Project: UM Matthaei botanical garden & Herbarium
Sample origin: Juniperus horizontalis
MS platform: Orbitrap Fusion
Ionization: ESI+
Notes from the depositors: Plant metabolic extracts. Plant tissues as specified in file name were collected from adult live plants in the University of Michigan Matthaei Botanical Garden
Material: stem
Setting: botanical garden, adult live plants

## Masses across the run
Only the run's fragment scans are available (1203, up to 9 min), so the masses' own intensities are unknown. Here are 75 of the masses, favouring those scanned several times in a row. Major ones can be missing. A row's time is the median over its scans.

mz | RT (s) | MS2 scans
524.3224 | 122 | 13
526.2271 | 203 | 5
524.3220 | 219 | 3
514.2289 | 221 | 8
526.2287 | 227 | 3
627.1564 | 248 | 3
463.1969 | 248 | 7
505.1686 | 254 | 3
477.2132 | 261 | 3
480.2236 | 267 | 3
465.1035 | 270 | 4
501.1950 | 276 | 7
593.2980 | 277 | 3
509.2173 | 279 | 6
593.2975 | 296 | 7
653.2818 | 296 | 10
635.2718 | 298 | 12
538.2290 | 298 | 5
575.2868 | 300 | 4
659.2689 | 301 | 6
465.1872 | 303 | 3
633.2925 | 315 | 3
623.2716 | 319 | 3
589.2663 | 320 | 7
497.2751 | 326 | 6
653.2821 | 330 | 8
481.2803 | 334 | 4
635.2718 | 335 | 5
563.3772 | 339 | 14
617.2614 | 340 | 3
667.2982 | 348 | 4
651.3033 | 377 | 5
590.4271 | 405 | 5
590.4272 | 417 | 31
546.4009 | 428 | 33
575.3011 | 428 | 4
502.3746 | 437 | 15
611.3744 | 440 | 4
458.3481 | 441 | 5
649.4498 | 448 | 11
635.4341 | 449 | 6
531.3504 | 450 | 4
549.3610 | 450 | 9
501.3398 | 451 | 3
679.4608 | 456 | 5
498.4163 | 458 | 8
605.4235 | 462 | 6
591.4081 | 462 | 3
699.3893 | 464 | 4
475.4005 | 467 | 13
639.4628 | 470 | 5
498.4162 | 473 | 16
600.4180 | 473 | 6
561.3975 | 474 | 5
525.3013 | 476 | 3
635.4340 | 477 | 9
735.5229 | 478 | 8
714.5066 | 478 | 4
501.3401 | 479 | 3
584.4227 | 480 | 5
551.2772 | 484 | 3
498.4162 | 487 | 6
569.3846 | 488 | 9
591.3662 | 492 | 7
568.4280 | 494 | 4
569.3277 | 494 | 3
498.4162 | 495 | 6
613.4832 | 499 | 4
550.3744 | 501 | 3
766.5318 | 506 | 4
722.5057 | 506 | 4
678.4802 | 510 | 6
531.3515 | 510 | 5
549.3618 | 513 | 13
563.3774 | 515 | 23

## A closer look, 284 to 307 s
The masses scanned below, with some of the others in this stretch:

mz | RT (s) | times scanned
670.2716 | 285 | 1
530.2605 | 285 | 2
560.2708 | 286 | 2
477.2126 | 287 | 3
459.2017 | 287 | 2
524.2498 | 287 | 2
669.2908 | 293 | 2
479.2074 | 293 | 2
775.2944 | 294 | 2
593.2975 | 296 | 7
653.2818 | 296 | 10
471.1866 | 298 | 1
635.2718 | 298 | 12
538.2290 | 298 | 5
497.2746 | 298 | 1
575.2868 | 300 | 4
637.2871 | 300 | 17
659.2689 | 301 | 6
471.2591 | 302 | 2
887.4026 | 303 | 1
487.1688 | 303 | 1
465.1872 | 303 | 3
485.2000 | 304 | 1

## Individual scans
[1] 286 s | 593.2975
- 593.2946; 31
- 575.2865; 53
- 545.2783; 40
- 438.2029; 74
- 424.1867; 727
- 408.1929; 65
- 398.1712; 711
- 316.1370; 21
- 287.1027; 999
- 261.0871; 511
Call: Ion formula probably C32H41N4O7+.
Peak formulas, by exact mass:
  m/z 593.2946 C32H41N4O7+ precursor
  m/z 575.2865 C32H39N4O6+ loss of H2O
  m/z 438.2029 C24H28N3O5+
  m/z 424.1867 C23H26N3O5+
  m/z 408.1929 C23H26N3O4+
  m/z 398.1712 C21H24N3O5+
  m/z 287.1027 C15H15N2O4+
  m/z 261.0871 C13H13N2O4+

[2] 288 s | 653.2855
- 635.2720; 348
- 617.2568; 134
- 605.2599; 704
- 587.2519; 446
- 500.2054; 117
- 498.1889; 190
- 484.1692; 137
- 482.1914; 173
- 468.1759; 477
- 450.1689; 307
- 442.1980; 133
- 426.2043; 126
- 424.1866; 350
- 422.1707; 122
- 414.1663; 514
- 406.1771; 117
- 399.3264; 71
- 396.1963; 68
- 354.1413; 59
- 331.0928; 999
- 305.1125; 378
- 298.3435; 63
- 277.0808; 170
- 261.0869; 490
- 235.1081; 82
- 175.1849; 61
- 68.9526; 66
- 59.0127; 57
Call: Level 4: C36H39F3N2O6 | [M+H]+.
Peak formulas, by exact mass:
  m/z 635.2720 C36H38F3N2O5+ loss of H2O
  m/z 617.2568 C36H37F2NO6+•
  m/z 587.2519 C35H34F3N2O3+
  m/z 498.1889 C28H27F3NO4+
  m/z 450.1689 C27H23F3NO2+
  m/z 406.1771 C26H23F3N+
  m/z 261.0869 C13H13N2O4+
  m/z 175.1849 C11H24F+
  m/z 59.0127 C2H3O2+

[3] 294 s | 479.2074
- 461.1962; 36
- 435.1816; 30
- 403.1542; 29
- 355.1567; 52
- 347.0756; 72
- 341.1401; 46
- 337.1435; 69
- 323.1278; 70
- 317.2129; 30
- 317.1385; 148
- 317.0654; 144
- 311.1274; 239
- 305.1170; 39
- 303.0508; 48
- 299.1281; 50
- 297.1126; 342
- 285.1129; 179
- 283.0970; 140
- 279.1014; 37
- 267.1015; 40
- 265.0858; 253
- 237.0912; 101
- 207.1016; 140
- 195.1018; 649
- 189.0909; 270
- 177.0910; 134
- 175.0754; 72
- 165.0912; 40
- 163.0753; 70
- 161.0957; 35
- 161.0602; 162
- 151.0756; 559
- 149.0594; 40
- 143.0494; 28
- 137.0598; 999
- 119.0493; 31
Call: Ion formula probably C28H31O7+.
Peak formulas, by exact mass:
  m/z 341.1401 C20H21O5+
  m/z 337.1435 C21H21O4+
  m/z 323.1278 C20H19O4+
  m/z 317.1385 C18H21O5+
  m/z 317.0654 C16H13O7+
  m/z 311.1274 C19H19O4+
  m/z 303.0508 C15H11O7+
  m/z 299.1281 C18H19O4+
  m/z 297.1126 C18H17O4+
  m/z 285.1129 C17H17O4+
  m/z 283.0970 C17H15O4+
  m/z 265.0858 C17H13O3+
  m/z 237.0912 C16H13O2+
  m/z 207.1016 C12H15O3+
  m/z 195.1018 C11H15O3+
  m/z 189.0909 C12H13O2+
  m/z 177.0910 C11H13O2+
  m/z 175.0754 C11H11O2+
  m/z 163.0753 C10H11O2+
  m/z 161.0602 C10H9O2+
  m/z 151.0756 C9H11O2+
  m/z 137.0598 C8H9O2+

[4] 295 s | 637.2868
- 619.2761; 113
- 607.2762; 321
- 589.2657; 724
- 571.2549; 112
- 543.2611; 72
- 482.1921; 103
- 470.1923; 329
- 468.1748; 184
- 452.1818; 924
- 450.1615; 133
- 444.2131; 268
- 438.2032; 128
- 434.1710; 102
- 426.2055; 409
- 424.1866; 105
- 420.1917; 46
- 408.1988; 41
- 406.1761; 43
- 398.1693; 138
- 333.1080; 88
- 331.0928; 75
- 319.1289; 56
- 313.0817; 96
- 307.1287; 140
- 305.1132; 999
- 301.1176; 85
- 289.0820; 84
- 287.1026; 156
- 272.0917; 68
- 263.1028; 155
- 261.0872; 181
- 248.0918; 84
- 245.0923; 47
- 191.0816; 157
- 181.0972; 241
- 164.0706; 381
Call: Neutral losses: H2O to 619.2761, CH2O to 607.2762. Candidate ion formulas, none certain: C33H41N4O9+ 0.14.

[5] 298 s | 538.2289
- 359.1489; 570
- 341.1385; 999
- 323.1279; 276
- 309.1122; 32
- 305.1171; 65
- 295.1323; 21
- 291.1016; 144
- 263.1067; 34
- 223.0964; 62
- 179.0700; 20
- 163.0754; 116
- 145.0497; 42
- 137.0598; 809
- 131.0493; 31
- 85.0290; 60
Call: [M+NH4]+ of C26H32O11; a weak lead is Matairesinoside, COc1cc(CC2COC(=O)C2Cc2ccc(OC3OC(CO)C(O)C(O)C3O)c(OC)c2)ccc1O or something close to it.
Peak formulas, by exact mass:
  m/z 359.1489 C20H23O6+
  m/z 341.1385 C20H21O5+
  m/z 291.1016 C19H15O3+
  m/z 223.0964 C12H15O4+
  m/z 163.0754 C10H11O2+
  m/z 145.0497 C6H9O4+
  m/z 137.0598 C8H9O2+
  m/z 85.0290 C4H5O2+

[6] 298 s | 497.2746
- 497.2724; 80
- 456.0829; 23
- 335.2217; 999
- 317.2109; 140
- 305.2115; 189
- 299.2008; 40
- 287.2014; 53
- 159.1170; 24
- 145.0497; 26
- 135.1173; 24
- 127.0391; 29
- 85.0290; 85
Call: Ion C26H41O9+, likely [M+H]+ of C26H40O9; structure open.
Peak formulas, by exact mass:
  m/z 497.2724 C26H41O9+ precursor
  m/z 335.2217 C20H31O4+
  m/z 317.2109 C20H29O3+
  m/z 305.2115 C19H29O3+
  m/z 287.2014 C19H27O2+
  m/z 85.0290 C4H5O2+
Structure candidates for C26H40O9 [M+H]+, most likely first:
  Virescenoside V, C=CC1(C)C=C2C(=O)CC3C(C)(CC(O)C(O)C3(C)COC3OC(CO)C(O)C(O)C3O)C2CC1 (0.16)
  Virescenoside M, C=CC1(C)CCC2=C(C1)C(=O)CC1C2(C)CC(O)C(O)C1(C)COC1OC(CO)C(O)C(O)C1O (0.08)
  none of these (0.76)

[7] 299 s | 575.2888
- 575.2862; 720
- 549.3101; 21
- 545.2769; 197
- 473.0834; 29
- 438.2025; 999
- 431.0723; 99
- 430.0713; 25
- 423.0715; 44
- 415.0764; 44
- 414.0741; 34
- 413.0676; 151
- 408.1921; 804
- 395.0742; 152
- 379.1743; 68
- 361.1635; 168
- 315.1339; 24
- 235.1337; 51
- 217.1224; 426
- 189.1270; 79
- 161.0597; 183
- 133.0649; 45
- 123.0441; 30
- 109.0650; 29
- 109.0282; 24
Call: Ion formula probably C32H39N4O6+.
Peak formulas, by exact mass:
  m/z 575.2862 C32H39N4O6+ precursor
  m/z 545.2769 C31H37N4O5+ loss of CH2O
  m/z 438.2025 C24H28N3O5+
  m/z 408.1921 C23H26N3O4+
  m/z 235.1337 C14H19O3+
  m/z 217.1224 C14H17O2+
  m/z 189.1270 C13H17O+
  m/z 161.0597 C10H9O2+
  m/z 133.0649 C9H9O+

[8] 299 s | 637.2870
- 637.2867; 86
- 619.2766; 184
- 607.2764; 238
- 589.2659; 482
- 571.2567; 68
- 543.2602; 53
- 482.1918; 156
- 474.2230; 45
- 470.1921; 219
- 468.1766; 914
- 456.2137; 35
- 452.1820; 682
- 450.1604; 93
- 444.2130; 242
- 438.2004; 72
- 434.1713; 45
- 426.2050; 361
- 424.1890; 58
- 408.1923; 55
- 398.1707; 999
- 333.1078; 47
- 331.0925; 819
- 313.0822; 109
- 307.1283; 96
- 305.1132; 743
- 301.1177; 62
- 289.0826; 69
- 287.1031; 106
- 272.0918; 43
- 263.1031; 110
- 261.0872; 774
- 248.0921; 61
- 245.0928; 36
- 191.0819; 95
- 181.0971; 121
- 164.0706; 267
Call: Formula C36H39F3N2O5 ([M+H]+), rings plus double bonds: 17. No structure assigned.
Peak formulas, by exact mass:
  m/z 637.2867 C36H40F3N2O5+ precursor
  m/z 619.2766 C36H38F3N2O4+ loss of H2O
  m/z 607.2764 C35H38F3N2O4+ loss of CH2O
  m/z 589.2659 C35H36F3N2O3+ loss of CH4O2
  m/z 571.2567 C35H34F3N2O2+
  m/z 482.1918 C28H27F3NO3+
  m/z 468.1766 C27H25F3NO3+
  m/z 452.1820 C27H25F3NO2+
  m/z 434.1713 C27H23F3NO+
  m/z 408.1923 C26H25F3N+
  m/z 398.1707 C27H22F2N+
  m/z 181.0971 C9H13N2O2+
  m/z 164.0706 C9H10NO2+

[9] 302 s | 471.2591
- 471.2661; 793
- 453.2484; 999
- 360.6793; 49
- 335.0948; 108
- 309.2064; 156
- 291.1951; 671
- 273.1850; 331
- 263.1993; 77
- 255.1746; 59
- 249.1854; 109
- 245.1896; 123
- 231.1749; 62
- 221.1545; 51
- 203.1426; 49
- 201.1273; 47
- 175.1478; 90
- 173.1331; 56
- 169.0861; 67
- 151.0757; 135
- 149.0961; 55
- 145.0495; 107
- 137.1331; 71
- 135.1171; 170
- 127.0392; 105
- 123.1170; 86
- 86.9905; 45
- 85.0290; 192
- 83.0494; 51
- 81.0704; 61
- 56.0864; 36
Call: Neutral losses: H2O to 453.2484, C6H10O5 to 309.2064, C6H12O6 to 291.1951. Candidate ion formulas, none certain: C24H39O9+ 0.89; C25H35N4O5+ 0.08. If C24H39O9+: fragments: 453.2484 C24H37O8+, 309.2064 C18H29O4+, 291.1951 C18H27O3+, 273.1850 C18H25O2+, 255.1746 C18H23O+, 249.1854 C16H25O2+, 245.1896 C17H25O+, 231.1749 C16H23O+, 221.1545 C14H21O2+, 203.1426 C14H19O+, 201.1273 C14H17O+, 175.1478 C13H19+, 173.1331 C13H17+, 169.0861 C9H13O3+, 151.0757 C9H11O2+, 149.0961 C10H13O+, 145.0495 C6H9O4+, 137.1331 C10H17+, 135.1171 C10H15+, 127.0392 C6H7O3+, 123.1170 C9H15+, 85.0290 C4H5O2+, 83.0494 C5H7O+, 81.0704 C6H9+.

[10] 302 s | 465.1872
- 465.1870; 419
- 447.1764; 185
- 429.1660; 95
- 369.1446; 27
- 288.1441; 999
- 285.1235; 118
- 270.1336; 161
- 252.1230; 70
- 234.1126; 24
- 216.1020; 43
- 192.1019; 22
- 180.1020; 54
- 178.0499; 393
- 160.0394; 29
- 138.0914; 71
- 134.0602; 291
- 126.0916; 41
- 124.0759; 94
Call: Ion formula probably C22H29N2O9+. This scan alone may not settle the call.
Peak formulas, by exact mass:
  m/z 465.1870 C22H29N2O9+ precursor
  m/z 447.1764 C22H27N2O8+ loss of H2O
  m/z 429.1660 C22H25N2O7+ loss of 2 H2O
  m/z 288.1441 C13H22NO6+
  m/z 285.1235 C16H17N2O3+
  m/z 270.1336 C13H20NO5+
  m/z 252.1230 C13H18NO4+
  m/z 216.1020 C13H14NO2+
  m/z 180.1020 C10H14NO2+
  m/z 178.0499 C9H8NO3+
  m/z 138.0914 C8H12NO+
  m/z 134.0602 C8H8NO+
  m/z 126.0916 C7H12NO+
  m/z 124.0759 C7H10NO+

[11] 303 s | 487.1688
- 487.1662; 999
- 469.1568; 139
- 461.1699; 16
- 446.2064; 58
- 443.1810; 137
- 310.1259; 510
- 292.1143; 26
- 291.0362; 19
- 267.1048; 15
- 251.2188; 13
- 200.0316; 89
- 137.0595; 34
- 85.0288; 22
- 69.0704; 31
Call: Ion C22H28N2NaO9+, likely [M+Na]+ of C22H28N2O9; structure open.
Peak formulas, by exact mass:
  m/z 487.1662 C22H28N2NaO9+ precursor
  m/z 469.1568 C22H26N2NaO8+ loss of H2O
  m/z 443.1810 C21H28N2NaO7+ loss of CO2
  m/z 310.1259 C13H21NNaO6+
  m/z 292.1143 C13H19NNaO5+
  m/z 200.0316 C9H7NNaO3+
  m/z 137.0595 C8H9O2+
  m/z 85.0288 C4H5O2+
  m/z 69.0704 C5H9+

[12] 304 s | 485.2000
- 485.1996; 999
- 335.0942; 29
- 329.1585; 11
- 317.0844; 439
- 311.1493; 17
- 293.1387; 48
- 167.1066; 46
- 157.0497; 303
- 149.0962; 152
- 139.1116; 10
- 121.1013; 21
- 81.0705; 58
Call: Ion formula probably C23H33O11+. This ion alone may not settle the call.
Peak formulas, by exact mass:
  m/z 485.1996 C23H33O11+ precursor
  m/z 293.1387 C16H21O5+
  m/z 167.1066 C10H15O2+
  m/z 157.0497 C7H9O4+
  m/z 149.0962 C10H13O+
  m/z 121.1013 C9H13+
  m/z 81.0705 C6H9+

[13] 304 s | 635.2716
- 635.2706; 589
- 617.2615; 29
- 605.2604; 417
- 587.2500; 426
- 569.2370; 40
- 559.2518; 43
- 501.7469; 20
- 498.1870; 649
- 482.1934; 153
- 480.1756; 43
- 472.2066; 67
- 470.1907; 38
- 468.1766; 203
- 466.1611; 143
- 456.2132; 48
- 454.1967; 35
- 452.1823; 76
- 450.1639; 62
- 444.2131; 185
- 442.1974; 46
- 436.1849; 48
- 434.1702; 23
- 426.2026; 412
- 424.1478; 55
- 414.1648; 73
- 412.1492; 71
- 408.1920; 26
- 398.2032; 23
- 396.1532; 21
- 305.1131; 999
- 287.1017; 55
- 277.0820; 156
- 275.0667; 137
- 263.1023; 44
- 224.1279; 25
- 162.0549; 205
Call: This mass peaks at the same time as that of scan 2, and the two masses fit one molecule, C36H39F3N2O6, as [M+H]+ there and [M+H-H2O]+ here. From this scan alone: Ion formula probably C33H39N4O9+. This scan alone may not settle the call.
Peak formulas, by exact mass:
  m/z 635.2706 C33H39N4O9+ precursor
  m/z 605.2604 C32H37N4O8+ loss of CH2O
  m/z 587.2500 C32H35N4O7+ loss of CH4O2
  m/z 498.1870 C25H28N3O8+
  m/z 482.1934 C25H28N3O7+
  m/z 480.1756 C25H26N3O7+
  m/z 472.2066 C24H30N3O7+
  m/z 468.1766 C24H26N3O7+
  m/z 466.1611 C24H24N3O7+
  m/z 456.2132 C24H30N3O6+
  m/z 452.1823 C24H26N3O6+
  m/z 444.2131 C23H30N3O6+
  m/z 442.1974 C23H28N3O6+
  m/z 426.2026 C23H28N3O5+
  m/z 414.1648 C21H24N3O6+
  m/z 412.1492 C21H22N3O6+
  m/z 305.1131 C15H17N2O5+
  m/z 287.1017 C15H15N2O4+
  m/z 277.0820 C13H13N2O5+
  m/z 275.0667 C13H11N2O5+
  m/z 263.1023 C13H15N2O4+
  m/z 162.0549 C9H8NO2+

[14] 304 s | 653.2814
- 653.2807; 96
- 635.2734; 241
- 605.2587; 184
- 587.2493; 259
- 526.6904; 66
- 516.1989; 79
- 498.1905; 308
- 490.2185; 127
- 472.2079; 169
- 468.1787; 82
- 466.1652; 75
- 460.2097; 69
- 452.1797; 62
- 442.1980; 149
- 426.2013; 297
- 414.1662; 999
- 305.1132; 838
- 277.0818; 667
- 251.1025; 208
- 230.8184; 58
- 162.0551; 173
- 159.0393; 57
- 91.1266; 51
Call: Level 4: C36H39F3N2O6 | [M+H]+.
Peak formulas, by exact mass:
  m/z 653.2807 C36H40F3N2O6+ precursor
  m/z 635.2734 C36H38F3N2O5+ loss of H2O
  m/z 605.2587 C35H37F2NO6+•
  m/z 251.1025 C12H15N2O4+
  m/z 162.0551 C9H8NO2+
  m/z 159.0393 C5H7N2O4+

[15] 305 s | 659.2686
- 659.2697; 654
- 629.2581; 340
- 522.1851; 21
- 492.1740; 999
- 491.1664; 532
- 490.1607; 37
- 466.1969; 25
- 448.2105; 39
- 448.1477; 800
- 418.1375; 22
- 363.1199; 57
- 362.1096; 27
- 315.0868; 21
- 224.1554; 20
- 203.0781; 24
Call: Ion formula probably C35H39N4O9+. This scan alone may not settle the call.

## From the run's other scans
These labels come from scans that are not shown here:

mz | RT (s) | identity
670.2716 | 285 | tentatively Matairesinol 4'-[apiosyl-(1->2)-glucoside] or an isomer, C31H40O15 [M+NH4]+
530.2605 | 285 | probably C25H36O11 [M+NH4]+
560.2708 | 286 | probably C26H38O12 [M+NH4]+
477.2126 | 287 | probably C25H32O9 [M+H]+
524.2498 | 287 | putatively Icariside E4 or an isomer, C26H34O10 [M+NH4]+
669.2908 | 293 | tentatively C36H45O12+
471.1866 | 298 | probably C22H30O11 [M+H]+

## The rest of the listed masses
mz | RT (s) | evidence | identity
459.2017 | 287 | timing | probably [M+H-H2O]+ of the molecule that gives 477.2126 (C25H32O9)
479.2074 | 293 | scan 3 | tentatively C28H31O7+
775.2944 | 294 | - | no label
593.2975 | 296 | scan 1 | tentatively C32H41N4O7+
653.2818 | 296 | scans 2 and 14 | probably C36H39F3N2O6 [M+H]+
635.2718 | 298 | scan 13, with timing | tentatively C33H39N4O9+, though it may just be [M+H-H2O]+ of the molecule that gives 653.2818 (C36H39F3N2O6)
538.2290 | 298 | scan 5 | tentatively Matairesinoside or an isomer, C26H32O11 [M+NH4]+
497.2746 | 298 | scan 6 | probably C26H40O9 [M+H]+
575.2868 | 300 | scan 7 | tentatively C32H39N4O6+
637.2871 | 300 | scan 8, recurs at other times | probably C36H39F3N2O5 [M+H]+ (perhaps background, or a peak's tail)
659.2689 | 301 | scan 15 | tentatively C35H39N4O9+
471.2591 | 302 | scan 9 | no label
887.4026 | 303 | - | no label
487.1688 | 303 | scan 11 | probably C22H28N2O9 [M+Na]+
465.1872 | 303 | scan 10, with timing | probably [M+H]+ of the molecule that gives 487.1688 (C22H28N2O9)
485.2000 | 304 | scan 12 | tentatively C23H33O11+

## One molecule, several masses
- At 287 s, 2 masses probably come from one molecule, C25H32O9: 477.2126 [M+H]+ and 459.2017 [M+H-H2O]+.
- At 303 s, 2 masses probably come from one molecule, C22H28N2O9: 487.1688 [M+Na]+ and 465.1872 [M+H]+.